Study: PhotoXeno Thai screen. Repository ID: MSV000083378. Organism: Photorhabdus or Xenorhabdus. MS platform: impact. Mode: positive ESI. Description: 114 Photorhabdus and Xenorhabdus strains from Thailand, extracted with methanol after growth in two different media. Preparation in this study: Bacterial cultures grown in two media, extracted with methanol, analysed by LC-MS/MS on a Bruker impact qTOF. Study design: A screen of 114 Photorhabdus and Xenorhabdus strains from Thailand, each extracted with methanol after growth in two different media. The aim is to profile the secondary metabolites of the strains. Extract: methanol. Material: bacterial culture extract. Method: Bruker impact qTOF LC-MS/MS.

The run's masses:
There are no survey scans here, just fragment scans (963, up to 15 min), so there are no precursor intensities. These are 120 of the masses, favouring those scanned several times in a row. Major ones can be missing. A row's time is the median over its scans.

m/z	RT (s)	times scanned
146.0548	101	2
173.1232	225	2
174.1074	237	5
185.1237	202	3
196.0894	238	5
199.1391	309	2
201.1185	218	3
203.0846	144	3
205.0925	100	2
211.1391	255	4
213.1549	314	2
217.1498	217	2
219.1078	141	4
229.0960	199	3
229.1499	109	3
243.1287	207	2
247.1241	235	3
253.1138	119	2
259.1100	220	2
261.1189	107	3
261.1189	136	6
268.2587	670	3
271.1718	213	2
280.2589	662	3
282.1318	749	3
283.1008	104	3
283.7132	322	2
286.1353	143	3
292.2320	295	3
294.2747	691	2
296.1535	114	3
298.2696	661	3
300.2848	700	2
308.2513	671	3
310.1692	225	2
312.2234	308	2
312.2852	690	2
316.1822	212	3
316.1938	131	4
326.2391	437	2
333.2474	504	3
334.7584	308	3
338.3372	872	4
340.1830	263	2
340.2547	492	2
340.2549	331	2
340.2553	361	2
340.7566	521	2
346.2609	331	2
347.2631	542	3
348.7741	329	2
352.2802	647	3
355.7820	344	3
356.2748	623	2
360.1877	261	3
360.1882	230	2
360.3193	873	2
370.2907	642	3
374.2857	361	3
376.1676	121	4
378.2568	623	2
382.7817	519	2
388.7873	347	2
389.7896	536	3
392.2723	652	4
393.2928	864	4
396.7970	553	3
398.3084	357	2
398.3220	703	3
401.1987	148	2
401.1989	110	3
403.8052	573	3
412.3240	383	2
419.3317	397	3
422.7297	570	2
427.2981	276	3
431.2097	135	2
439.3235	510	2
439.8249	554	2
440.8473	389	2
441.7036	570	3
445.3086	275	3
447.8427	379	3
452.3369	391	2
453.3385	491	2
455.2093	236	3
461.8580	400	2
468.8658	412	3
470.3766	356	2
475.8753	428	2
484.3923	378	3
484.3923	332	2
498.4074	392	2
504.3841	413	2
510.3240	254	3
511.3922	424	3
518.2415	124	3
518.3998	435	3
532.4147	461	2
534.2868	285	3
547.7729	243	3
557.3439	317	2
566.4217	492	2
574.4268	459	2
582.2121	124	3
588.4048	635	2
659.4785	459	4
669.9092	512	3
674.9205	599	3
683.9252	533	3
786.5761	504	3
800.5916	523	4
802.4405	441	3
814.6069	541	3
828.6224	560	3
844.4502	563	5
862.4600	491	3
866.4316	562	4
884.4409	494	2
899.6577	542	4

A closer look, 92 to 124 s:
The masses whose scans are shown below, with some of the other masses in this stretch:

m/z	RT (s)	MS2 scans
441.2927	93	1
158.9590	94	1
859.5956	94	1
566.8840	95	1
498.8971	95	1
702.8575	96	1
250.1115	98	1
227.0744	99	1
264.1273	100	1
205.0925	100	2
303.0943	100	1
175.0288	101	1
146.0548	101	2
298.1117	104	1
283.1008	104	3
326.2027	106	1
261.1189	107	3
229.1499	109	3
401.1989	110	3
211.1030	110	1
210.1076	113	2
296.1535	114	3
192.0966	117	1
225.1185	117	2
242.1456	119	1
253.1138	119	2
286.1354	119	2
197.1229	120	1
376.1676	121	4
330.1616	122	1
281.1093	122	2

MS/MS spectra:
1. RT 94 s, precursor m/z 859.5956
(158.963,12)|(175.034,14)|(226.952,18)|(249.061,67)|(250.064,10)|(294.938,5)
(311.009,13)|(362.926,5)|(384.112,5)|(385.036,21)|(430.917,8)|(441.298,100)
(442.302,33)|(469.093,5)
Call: Ion formula probably C52H84NaO8+. A better scan would help confirm this.
Structure candidates for C26H42O4 [2M+Na]+, most likely first:
0.29 Diisononyl phthalate, CC(C)CCCCCCOC(=O)c1ccccc1C(=O)OCCCCCCC(C)C
0.05 Dinonyl phthalate, CCCCCCCCCOC(=O)c1ccccc1C(=O)OCCCCCCCCC
0.04 bis(2-ethylheptyl) benzene-1,2-dicarboxylate, CCCCCC(CC)COC(=O)c1ccccc1C(=O)OCC(CC)CCCCC
0.04 bis(2,6-dimethylheptyl) benzene-1,2-dicarboxylate, CC(C)CCCC(C)COC(=O)c1ccccc1C(=O)OCC(C)CCCC(C)C
0.03 Di(2,6-dimethyl-4-heptyl) phthalate, CC(C)CC(CC(C)C)OC(=O)c1ccccc1C(=O)OC(CC(C)C)CC(C)C
0.55 something else
Assigned peaks:
249.061 C9H13O8+
175.034 C8H8NaO3+

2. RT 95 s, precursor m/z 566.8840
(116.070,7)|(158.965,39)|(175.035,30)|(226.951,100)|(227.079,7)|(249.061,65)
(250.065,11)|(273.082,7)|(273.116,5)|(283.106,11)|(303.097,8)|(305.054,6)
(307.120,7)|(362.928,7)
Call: Likely salt cluster ion. A better scan would help confirm this.

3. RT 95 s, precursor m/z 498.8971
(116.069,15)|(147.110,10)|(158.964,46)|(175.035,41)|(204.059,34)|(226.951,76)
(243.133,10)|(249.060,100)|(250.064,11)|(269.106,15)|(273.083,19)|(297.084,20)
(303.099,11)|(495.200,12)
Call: Likely salt cluster ion. A better scan would help confirm this.

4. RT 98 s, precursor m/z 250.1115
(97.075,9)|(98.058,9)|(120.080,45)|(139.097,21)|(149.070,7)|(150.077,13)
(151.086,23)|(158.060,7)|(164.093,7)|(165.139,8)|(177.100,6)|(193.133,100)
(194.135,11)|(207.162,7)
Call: No annotation.

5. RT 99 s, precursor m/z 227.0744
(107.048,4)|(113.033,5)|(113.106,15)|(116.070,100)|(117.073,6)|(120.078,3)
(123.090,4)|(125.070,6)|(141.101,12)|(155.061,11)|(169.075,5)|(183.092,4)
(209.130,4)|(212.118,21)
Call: Small ions: 116.070 C5H10NO2+, 113.033 C4H5N2O2+.

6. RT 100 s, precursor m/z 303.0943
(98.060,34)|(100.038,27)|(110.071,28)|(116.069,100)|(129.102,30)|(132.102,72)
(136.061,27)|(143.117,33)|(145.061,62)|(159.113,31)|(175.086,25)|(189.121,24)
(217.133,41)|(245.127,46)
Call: Small ions: 116.069 C5H10NO2+.

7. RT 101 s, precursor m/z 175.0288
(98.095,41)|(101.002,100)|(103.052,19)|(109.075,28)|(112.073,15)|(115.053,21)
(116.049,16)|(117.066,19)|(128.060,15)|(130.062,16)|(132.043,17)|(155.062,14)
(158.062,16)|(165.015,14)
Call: No annotation.

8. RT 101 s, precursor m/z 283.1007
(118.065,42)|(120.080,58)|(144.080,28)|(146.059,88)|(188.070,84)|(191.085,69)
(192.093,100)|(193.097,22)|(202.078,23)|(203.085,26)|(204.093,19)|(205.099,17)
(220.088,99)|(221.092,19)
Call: Ion formula probably C14H16N2NaO3+. Another ion of the same compound would help confirm this.

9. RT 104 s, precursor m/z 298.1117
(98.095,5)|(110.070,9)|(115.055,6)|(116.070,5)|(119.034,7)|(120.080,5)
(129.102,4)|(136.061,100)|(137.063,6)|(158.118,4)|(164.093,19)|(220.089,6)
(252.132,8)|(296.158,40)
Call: Ion formula probably C11H16N5O5+. A better scan would help confirm this.
Assigned peaks:
220.089 C7H14N3O5+ loss of C4H2N2
164.093 C7H10N5+
136.061 C5H6N5+
120.080 C8H10N+
116.070 C5H10NO2+
110.070 C5H8N3+
98.095 C6H12N+

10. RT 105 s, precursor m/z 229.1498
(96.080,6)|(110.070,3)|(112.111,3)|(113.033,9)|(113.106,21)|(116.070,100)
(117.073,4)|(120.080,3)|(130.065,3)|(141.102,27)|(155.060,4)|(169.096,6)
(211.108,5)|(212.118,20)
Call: Not annotated.

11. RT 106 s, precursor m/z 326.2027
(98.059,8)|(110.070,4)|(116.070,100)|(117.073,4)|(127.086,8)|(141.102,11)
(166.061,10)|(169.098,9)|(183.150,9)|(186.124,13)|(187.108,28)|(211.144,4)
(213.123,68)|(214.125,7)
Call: [M+H]+ of C16H27N3O4; a weak lead is Ile-Pro-Pro, CCC(C)C(N)C(=O)N1CCCC1C(=O)N1CCCC1C(=O)O or something close to it.
Structure candidates for C16H27N3O4 [M+H]+, most likely first:
0.38 Ile-Pro-Pro, CCC(C)C(N)C(=O)N1CCCC1C(=O)N1CCCC1C(=O)O
0.30 Leu-Pro-Pro, CC(C)CC(N)C(=O)N1CCCC1C(=O)N1CCCC1C(=O)O
0.32 something else
Assigned peaks:
213.123 C10H17N2O3+
211.144 C11H19N2O2+
187.108 C8H15N2O3+
186.124 C8H16N3O2+
183.150 C10H19N2O+
169.098 C8H13N2O2+
141.102 C7H13N2O+
127.086 C6H11N2O+
116.070 C5H10NO2+
110.070 C5H8N3+
98.059 C5H8NO+

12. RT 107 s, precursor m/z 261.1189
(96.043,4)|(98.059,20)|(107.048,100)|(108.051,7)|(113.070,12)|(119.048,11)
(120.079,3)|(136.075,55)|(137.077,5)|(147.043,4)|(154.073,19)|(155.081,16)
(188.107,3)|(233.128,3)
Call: Likely cyclo(tyrosyl-prolyl), O=C1NC(Cc2ccc(O)cc2)C(=O)N2CCCC12 or a close isomer (C14H16N2O3, [M+H]+). Likely class: Carboxylic acids and derivatives.
Assigned peaks:
155.081 C7H11N2O2+
147.043 C9H7O2+
136.075 C8H10NO+
119.048 C8H7O+
113.070 C5H9N2O+
107.048 C7H7O+
98.059 C5H8NO+

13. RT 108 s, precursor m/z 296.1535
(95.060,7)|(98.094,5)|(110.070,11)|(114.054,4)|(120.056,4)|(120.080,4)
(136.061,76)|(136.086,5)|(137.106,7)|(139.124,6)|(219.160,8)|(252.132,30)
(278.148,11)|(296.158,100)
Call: Small ions: 139.124 C8H15N2+, 98.094 C6H12N+.

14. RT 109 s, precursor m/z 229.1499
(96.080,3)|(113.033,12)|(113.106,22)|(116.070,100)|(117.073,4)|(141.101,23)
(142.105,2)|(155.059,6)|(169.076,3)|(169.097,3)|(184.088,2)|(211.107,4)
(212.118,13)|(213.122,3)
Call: Unknown.

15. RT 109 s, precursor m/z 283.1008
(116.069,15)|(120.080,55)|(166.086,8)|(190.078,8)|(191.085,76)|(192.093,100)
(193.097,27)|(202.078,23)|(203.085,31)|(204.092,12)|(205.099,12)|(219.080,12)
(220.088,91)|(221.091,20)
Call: Appears at about the same time as scan 12, and the two masses fit one molecule, C14H16N2O3, as [M+H]+ there and [M+Na]+ here. So this ion is probably C14H16N2NaO3+.

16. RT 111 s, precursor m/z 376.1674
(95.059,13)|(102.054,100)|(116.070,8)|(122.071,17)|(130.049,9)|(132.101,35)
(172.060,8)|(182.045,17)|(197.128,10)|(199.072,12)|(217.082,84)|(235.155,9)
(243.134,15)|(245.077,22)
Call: Likely formula C15H25N3O8 ([M+H]+, ion C15H26N3O8+).
Structure candidates for C15H25N3O8 [M+H]+, most likely first:
0.07 Asp-Glu-Ile, CCC(C)C(NC(=O)C(CCC(=O)O)NC(=O)C(N)CC(=O)O)C(=O)O
0.06 Asp-Glu-Leu, CC(C)CC(NC(=O)C(CCC(=O)O)NC(=O)C(N)CC(=O)O)C(=O)O
0.87 something else
Assigned peaks:
243.134 C11H19N2O4+
217.082 C8H13N2O5+
197.128 C10H17N2O2+
182.045 C8H8NO4+
172.060 C7H10NO4+
132.101 C6H14NO2+
130.049 C5H8NO3+
122.071 C6H8N3+
116.070 C5H10NO2+
102.054 C4H8NO2+
95.059 C5H7N2+

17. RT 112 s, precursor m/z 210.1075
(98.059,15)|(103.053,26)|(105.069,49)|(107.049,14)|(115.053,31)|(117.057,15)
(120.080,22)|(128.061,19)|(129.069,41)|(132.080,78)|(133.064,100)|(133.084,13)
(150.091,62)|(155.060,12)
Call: No annotation.

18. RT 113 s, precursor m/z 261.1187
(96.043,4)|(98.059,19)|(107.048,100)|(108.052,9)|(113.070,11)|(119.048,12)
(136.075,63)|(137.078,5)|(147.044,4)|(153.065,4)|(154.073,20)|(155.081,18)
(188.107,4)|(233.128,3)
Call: Likely cyclo(tyrosyl-prolyl), O=C1NC(Cc2ccc(O)cc2)C(=O)N2CCCC12 or a close isomer (C14H16N2O3, [M+H]+). Likely class: Carboxylic acids and derivatives.
Assigned peaks:
188.107 C12H14NO+ loss of C2H3NO2
155.081 C7H11N2O2+
136.075 C8H10NO+
119.048 C8H7O+
113.070 C5H9N2O+
107.048 C7H7O+
98.059 C5H8NO+

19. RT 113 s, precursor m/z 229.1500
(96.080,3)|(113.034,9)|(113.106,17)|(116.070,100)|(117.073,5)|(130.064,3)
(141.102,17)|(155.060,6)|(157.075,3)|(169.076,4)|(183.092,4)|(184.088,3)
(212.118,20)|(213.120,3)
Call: No annotation.

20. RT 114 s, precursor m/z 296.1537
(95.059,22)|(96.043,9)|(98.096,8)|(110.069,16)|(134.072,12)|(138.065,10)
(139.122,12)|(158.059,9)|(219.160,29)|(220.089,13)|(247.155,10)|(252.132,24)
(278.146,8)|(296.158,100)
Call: Neutral losses: H2O to 278.146. Small ions: 98.096 C6H12N+.

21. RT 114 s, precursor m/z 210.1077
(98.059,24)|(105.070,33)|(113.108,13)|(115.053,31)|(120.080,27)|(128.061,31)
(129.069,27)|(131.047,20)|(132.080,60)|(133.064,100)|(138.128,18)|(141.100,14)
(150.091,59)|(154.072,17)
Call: Small ions: 138.128 C9H16N+.

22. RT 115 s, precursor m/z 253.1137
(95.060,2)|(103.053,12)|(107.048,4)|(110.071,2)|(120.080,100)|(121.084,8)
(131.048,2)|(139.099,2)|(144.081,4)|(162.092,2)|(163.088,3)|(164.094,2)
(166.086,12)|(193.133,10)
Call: [M+H]+ of C12H16N2O4; a weak lead is Ser-phe, NC(CO)C(=O)NC(Cc1ccccc1)C(=O)O or something close to it. Likely class: Carboxylic acids and derivatives.
Assigned peaks:
166.086 C9H12NO2+ loss of C3H5NO2
144.081 C10H10N+
120.080 C8H10N+
103.053 C8H7+

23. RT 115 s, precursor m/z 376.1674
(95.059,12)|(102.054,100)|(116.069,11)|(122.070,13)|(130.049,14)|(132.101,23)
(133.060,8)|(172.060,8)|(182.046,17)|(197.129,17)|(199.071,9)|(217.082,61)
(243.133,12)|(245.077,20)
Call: Likely formula C15H25N3O8 ([M+H]+, ion C15H26N3O8+). Likely class: Polypeptides.
Structure candidates for C15H25N3O8 [M+H]+, most likely first:
0.07 Asp-Glu-Ile, CCC(C)C(NC(=O)C(CCC(=O)O)NC(=O)C(N)CC(=O)O)C(=O)O
0.06 Asp-Glu-Leu, CC(C)CC(NC(=O)C(CCC(=O)O)NC(=O)C(N)CC(=O)O)C(=O)O
0.87 something else
Assigned peaks:
243.133 C11H19N2O4+
217.082 C8H13N2O5+
199.071 C8H11N2O4+
197.129 C10H17N2O2+
172.060 C7H10NO4+
133.060 C4H9N2O3+
132.101 C6H14NO2+
130.049 C5H8NO3+
122.070 C6H8N3+
116.069 C5H10NO2+
102.054 C4H8NO2+
95.059 C5H7N2+

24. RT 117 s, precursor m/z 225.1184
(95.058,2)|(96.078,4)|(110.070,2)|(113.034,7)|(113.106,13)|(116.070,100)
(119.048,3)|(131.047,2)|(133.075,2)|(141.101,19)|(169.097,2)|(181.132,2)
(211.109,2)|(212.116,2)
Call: Small ions: 116.070 C5H10NO2+, 113.106 C6H13N2+.

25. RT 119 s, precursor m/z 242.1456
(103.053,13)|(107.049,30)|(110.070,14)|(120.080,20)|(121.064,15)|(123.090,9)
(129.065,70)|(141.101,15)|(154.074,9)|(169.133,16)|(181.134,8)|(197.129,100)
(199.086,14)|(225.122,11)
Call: Ion formula probably C11H20N3O3+. A better scan would help confirm this.
Assigned peaks:
225.122 C11H17N2O3+ loss of NH3
197.129 C10H17N2O2+ loss of CH3NO
181.134 C10H17N2O+ loss of CH3NO2
169.133 C9H17N2O+ loss of C2H3NO2
141.101 C7H13N2O+
129.065 C5H9N2O2+
123.090 C7H11N2+
121.064 C8H9O+
120.080 C8H10N+
110.070 C5H8N3+
107.049 C7H7O+
103.053 C8H7+

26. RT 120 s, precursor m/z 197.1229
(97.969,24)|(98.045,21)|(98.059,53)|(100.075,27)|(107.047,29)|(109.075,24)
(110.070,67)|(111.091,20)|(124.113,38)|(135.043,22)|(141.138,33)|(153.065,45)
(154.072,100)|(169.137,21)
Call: Small ions: 124.113 C8H14N+.

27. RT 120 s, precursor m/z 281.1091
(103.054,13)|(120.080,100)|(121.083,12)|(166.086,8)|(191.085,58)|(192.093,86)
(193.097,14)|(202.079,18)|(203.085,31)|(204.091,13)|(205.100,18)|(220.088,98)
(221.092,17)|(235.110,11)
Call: Ion formula probably C13H17N2O5+. A better scan would help confirm this. Some main peaks are unassigned, so the spectrum may be mixed.

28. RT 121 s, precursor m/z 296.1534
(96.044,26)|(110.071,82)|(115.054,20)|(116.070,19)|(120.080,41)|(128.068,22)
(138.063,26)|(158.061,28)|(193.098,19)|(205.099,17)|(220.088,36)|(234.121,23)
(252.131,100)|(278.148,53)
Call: Small ions: 116.070 C5H10NO2+.

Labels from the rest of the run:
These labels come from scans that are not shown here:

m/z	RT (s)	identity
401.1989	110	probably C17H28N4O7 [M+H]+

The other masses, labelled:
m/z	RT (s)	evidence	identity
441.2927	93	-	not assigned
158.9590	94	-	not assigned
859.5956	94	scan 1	tentatively C52H84NaO8+
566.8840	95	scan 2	probably a salt cluster ion
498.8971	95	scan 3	probably a salt cluster ion
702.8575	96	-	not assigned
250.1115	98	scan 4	not assigned
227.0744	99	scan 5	not assigned
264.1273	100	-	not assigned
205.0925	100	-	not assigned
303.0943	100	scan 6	not assigned
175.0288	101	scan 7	not assigned
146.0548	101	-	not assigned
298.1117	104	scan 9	tentatively C11H16N5O5+
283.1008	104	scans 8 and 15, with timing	probably [M+Na]+ of the molecule that gives 261.1189 (likely cyclo(tyrosyl-prolyl) or an isomer)
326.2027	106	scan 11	tentatively Ile-Pro-Pro or an isomer, C16H27N3O4 [M+H]+
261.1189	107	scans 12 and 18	likely cyclo(tyrosyl-prolyl) or an isomer, C14H16N2O3 [M+H]+
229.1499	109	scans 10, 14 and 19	not assigned
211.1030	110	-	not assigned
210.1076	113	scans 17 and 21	not assigned
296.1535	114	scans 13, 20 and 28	not assigned
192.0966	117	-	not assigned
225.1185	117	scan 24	not assigned
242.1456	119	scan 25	tentatively C11H20N3O3+
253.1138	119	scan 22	tentatively Ser-phe or an isomer, C12H16N2O4 [M+H]+
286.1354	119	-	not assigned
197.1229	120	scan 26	not assigned
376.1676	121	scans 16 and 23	probably C15H25N3O8 [M+H]+
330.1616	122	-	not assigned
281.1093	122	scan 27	tentatively C13H17N2O5+ (the spectrum may be mixed)

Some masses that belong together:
- At 107 s, 2 masses probably come from one molecule, likely cyclo(tyrosyl-prolyl) or an isomer (C14H16N2O3): 261.1189 [M+H]+ and 283.1008 [M+Na]+.